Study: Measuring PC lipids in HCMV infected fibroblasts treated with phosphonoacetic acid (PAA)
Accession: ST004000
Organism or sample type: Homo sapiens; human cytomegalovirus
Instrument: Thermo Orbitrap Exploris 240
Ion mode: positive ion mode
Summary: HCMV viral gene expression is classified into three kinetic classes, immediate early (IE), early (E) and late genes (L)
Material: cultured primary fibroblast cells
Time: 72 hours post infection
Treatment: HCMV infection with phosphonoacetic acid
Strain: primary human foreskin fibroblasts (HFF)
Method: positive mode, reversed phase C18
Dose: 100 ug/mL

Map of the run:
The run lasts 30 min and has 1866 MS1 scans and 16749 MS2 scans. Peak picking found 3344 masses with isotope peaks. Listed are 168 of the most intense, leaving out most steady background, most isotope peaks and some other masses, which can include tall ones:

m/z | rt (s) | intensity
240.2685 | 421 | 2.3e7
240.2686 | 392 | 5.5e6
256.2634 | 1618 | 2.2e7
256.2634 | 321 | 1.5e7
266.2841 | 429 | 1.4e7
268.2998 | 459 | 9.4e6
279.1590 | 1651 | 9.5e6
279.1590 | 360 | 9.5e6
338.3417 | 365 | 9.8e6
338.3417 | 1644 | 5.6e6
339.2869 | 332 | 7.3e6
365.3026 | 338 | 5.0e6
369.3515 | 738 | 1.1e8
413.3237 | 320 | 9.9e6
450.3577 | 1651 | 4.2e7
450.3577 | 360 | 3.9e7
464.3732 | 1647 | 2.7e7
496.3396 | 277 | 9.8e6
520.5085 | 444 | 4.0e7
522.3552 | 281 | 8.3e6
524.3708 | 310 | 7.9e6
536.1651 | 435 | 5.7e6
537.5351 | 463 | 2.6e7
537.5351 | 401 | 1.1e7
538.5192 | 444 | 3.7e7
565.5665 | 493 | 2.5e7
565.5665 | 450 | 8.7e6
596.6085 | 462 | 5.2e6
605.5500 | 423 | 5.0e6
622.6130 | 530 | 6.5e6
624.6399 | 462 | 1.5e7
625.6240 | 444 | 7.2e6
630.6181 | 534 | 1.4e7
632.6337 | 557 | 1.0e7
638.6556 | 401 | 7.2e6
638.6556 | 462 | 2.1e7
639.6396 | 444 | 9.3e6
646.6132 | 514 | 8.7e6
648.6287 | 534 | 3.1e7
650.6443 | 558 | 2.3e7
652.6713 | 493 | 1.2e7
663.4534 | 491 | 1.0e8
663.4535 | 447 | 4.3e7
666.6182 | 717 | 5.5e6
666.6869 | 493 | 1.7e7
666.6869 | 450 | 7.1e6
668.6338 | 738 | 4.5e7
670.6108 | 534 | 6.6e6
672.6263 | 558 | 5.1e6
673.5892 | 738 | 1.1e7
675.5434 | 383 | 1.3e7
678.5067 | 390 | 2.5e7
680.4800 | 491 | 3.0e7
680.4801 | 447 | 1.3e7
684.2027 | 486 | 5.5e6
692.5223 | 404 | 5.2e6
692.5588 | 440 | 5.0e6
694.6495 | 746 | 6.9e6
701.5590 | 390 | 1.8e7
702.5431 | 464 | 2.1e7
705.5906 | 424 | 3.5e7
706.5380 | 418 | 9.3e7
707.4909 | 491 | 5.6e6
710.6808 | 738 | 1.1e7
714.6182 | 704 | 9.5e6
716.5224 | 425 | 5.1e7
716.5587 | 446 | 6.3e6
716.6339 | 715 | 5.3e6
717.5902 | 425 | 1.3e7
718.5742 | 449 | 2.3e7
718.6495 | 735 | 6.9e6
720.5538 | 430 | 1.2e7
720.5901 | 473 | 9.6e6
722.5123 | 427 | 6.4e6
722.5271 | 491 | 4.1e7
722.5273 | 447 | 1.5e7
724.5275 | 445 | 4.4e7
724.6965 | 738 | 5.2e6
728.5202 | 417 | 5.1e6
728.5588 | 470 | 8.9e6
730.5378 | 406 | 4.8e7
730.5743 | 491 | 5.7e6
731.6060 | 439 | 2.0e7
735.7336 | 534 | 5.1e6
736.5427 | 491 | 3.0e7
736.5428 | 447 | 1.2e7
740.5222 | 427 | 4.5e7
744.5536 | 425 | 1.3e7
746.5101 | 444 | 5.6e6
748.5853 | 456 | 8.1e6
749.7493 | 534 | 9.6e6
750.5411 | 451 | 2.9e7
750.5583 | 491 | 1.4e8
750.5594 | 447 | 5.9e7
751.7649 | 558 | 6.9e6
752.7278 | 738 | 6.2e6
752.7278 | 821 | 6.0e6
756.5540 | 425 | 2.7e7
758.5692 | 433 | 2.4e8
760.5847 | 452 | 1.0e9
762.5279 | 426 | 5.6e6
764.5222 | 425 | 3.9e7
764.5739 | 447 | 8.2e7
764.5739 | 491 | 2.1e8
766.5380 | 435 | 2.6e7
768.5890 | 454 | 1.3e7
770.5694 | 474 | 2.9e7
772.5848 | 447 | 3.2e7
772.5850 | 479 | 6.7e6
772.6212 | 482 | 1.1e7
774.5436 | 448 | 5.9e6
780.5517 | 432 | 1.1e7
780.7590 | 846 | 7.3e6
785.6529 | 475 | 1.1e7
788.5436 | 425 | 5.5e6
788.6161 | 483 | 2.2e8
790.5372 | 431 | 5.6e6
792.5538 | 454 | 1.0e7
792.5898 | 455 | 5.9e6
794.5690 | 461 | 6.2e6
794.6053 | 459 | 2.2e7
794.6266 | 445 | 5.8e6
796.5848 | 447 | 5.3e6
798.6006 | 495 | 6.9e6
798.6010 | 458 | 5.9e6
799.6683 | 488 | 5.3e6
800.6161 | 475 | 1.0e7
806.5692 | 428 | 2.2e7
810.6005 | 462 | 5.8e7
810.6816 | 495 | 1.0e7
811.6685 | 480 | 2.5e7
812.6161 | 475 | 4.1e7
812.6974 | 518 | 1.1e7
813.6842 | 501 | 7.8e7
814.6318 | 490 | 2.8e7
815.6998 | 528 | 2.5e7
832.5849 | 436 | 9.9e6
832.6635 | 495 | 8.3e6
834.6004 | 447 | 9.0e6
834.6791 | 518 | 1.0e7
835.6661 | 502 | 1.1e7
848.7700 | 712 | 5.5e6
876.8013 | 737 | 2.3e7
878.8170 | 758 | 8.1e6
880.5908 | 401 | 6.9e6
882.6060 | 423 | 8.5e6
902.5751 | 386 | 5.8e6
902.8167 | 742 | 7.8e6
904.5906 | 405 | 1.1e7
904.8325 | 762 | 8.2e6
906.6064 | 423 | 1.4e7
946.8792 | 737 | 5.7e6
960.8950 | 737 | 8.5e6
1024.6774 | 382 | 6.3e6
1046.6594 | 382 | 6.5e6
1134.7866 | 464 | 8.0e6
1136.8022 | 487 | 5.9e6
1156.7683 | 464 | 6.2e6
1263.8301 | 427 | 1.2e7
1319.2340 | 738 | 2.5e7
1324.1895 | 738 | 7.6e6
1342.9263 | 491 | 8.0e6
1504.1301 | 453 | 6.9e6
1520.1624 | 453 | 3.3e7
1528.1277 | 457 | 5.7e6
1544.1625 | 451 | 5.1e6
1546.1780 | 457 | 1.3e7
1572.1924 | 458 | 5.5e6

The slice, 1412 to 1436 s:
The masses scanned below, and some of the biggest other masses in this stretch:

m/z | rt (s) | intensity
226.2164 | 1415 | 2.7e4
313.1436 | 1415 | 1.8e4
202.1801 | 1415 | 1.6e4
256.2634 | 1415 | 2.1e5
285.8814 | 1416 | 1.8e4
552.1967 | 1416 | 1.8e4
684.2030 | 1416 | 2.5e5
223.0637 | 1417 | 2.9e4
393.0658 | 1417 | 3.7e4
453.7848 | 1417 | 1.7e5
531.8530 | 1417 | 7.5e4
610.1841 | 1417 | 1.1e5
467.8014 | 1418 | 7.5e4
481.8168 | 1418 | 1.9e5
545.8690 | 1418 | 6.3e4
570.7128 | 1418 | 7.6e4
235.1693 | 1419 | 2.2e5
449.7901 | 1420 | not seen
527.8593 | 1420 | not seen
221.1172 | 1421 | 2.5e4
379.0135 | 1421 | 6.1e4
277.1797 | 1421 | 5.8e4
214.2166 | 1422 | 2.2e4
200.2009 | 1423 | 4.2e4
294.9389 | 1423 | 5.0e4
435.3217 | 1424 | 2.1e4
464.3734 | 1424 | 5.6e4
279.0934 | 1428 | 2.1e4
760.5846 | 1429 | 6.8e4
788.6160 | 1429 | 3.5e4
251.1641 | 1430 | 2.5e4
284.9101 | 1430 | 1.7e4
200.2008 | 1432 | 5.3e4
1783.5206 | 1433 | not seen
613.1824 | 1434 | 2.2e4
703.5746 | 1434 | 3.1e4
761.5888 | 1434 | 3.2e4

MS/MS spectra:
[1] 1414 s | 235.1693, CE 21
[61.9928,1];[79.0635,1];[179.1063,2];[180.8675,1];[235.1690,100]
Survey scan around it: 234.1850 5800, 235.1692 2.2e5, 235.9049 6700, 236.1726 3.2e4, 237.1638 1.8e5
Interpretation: Tentative composition C15H23O2+.

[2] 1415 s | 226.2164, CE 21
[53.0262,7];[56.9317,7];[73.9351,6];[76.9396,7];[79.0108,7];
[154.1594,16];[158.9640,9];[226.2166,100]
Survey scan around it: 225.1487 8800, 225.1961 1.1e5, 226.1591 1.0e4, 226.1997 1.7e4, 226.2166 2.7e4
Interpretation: Tentative composition C14H28NO+. A better scan would help confirm this. The spectrum may be mixed.

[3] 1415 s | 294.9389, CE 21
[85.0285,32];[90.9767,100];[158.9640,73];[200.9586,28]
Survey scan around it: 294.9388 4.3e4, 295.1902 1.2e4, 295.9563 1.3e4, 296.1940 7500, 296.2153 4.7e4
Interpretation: Reads as salt cluster ion. Confidence 0.80.

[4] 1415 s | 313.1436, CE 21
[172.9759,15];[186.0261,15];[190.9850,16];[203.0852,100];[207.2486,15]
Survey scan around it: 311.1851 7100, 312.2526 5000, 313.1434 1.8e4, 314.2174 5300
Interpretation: Tentative composition C19H21O4+. Confidence 0.50.
Annotated peaks: 203.0852 C16H11+

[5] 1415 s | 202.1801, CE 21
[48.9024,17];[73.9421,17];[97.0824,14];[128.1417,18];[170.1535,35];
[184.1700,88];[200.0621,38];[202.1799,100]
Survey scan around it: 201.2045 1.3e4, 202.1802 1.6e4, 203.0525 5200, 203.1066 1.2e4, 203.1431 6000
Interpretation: Composition C11H24NO2+; not identified further. A better scan would help confirm this. Confidence 0.98.
Annotated peaks: 170.1535 C10H20NO+ (CH4O lost) | 184.1700 C11H22NO+ (H2O lost) | 202.1799 precursor

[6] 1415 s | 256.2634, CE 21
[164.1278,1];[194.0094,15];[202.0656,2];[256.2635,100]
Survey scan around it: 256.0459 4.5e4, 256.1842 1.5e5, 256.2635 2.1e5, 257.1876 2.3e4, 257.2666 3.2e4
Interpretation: Tentative composition C16H34NO+.

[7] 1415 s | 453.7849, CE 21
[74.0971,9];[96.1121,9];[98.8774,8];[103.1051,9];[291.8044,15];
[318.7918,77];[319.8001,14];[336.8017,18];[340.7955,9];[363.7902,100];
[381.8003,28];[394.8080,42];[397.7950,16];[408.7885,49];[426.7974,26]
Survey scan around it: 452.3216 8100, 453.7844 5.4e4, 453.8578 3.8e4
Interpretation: Reads as inorganic or metal-containing ion. Confidence 0.80.

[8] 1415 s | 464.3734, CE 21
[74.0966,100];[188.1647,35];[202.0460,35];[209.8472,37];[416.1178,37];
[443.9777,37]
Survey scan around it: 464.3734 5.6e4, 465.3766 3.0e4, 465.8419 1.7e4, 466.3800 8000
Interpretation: Tentative composition C28H50NO4+. Some main peaks are unassigned, so the spectrum may be mixed.

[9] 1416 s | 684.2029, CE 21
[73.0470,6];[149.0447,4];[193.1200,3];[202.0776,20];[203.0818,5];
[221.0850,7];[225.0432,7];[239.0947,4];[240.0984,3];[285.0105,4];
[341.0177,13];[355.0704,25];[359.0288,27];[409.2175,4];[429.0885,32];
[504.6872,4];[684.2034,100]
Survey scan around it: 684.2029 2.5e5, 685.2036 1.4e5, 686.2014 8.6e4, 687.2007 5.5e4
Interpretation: Reads as siloxane background ion. Confidence 0.95.

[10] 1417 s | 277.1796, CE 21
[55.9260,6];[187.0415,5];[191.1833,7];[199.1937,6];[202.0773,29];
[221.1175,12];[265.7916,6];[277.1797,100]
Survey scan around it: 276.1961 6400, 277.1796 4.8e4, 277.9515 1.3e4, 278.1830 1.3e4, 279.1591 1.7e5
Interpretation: Composition C17H25O3+; not identified further. A better scan would help confirm this.

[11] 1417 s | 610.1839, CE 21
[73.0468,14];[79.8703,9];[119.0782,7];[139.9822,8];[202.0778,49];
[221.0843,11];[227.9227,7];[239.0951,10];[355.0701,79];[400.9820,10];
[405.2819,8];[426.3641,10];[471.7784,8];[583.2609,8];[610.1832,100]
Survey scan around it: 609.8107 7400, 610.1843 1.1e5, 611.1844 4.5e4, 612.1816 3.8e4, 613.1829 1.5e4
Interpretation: Reads as siloxane background ion. A better scan would help confirm this. Confidence 0.93.

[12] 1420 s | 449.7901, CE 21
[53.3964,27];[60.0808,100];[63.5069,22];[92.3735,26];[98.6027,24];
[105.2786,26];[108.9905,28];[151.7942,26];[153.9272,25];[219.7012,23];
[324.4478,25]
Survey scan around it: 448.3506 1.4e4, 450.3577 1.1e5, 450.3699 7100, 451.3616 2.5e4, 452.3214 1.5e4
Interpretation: Reads as inorganic or metal-containing ion. A better scan would help confirm this. Confidence 0.78.

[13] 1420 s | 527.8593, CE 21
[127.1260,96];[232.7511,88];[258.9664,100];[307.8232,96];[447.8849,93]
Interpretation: Reads as inorganic or metal-containing ion. Confidence 0.65.

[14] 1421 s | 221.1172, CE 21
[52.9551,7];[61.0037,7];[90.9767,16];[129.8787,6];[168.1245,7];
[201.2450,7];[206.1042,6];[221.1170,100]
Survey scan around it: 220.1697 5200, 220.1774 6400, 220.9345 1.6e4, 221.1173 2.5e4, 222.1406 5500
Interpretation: Tentative composition C13H17O3+. Possibly formed in the source.

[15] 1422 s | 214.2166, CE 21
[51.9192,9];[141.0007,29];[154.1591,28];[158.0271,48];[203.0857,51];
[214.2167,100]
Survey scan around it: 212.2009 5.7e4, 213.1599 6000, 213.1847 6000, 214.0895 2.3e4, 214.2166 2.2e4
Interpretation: Tentative composition C13H28NO+. This spectrum alone may not be enough to confirm it. The spectrum may be mixed.

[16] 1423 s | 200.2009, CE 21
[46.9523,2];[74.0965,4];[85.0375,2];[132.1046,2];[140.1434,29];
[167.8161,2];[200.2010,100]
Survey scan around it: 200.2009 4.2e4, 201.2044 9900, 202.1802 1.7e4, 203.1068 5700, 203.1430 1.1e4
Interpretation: Composition C12H26NO+; not identified further. Confidence 0.96.
Annotated peaks: 74.0965 C4H12N+ | 140.1434 C9H18N+ (C3H8O lost) | 200.2010 precursor

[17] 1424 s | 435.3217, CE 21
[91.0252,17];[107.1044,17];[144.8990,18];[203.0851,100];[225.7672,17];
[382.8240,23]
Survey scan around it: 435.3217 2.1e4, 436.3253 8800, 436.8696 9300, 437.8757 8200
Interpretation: Candidate ion formulas, none certain: C25H43N2O4+ 0.26. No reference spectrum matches.

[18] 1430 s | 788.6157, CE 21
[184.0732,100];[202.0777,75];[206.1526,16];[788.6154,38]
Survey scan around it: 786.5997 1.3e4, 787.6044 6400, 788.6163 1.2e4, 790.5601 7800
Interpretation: Ion C44H87NO8P+, likely [M+H]+ of C44H86NO8P; structure open. Confidence 0.81.
Annotated peaks: 184.0732 C5H15NO4P+ | 788.6154 precursor

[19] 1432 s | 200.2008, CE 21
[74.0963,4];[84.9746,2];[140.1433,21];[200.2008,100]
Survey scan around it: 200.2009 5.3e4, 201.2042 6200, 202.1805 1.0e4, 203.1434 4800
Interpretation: Composition C12H26NO+; not identified further. Confidence 0.98.
Annotated peaks: 74.0963 C4H12N+ | 140.1433 C9H18N+ (C3H8O lost) | 200.2008 precursor

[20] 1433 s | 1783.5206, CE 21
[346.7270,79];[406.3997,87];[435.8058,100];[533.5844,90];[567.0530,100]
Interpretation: Tentative composition C84H95Cl4N10O25+. Some main peaks are unassigned, so the spectrum may be mixed.

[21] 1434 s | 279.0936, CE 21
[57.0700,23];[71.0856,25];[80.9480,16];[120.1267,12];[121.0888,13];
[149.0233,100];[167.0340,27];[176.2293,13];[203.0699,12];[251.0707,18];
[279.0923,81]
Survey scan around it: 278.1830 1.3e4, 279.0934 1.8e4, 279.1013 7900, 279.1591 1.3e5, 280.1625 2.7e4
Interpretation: Tentative composition C18H16OP+. This spectrum alone may not be enough to confirm it. Some main peaks are unassigned, so the spectrum may be mixed. The spectrum may be mixed.

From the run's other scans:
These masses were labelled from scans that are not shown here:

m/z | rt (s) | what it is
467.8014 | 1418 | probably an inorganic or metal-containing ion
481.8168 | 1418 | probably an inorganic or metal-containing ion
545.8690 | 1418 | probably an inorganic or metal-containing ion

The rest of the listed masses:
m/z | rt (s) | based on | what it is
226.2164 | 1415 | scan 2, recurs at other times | tentatively C14H28NO+ (the spectrum may be mixed) (perhaps background, or a peak's tail)
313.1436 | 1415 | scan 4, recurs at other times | tentatively C19H21O4+ (perhaps background, or a peak's tail)
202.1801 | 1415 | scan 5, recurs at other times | probably C11H24NO2+ (perhaps background, or a peak's tail)
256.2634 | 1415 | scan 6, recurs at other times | tentatively C16H34NO+ (perhaps background, or a peak's tail)
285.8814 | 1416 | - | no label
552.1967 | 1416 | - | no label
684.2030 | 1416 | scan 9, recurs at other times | probably a siloxane background ion (perhaps background, or a peak's tail)
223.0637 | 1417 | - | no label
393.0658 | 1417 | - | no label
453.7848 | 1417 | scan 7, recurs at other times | probably an inorganic or metal-containing ion (perhaps background, or a peak's tail)
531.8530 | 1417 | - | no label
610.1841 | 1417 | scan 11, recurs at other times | probably a siloxane background ion (perhaps background, or a peak's tail)
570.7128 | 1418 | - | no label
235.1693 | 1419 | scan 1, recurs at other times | tentatively C15H23O2+ (perhaps background, or a peak's tail)
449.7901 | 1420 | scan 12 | probably an inorganic or metal-containing ion (not in the survey scan, so doubtful)
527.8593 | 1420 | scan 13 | probably an inorganic or metal-containing ion (not in the survey scan, so doubtful)
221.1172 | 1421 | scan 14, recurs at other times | tentatively C13H17O3+ (perhaps background, or a peak's tail)
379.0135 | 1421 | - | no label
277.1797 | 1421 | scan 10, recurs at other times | probably C17H25O3+ (perhaps background, or a peak's tail)
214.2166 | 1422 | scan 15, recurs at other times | tentatively C13H28NO+ (the spectrum may be mixed) (perhaps background, or a peak's tail)
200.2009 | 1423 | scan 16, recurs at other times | C12H26NO+ (perhaps background, or a peak's tail)
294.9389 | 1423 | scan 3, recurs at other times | probably a salt cluster ion (perhaps background, or a peak's tail)
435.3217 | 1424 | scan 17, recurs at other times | no label (perhaps background, or a peak's tail)
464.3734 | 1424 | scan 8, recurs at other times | tentatively C28H50NO4+ (the spectrum may be mixed) (perhaps background, or a peak's tail)
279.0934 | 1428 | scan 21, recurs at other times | tentatively C18H16OP+ (the spectrum may be mixed) (perhaps background, or a peak's tail)
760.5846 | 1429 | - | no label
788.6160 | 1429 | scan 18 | probably C44H86NO8P [M+H]+
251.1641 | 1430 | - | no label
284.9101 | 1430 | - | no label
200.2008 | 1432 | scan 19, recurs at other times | C12H26NO+ (perhaps background, or a peak's tail)
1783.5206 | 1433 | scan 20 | tentatively C84H95Cl4N10O25+ (the spectrum may be mixed) (not in the survey scan, so doubtful)
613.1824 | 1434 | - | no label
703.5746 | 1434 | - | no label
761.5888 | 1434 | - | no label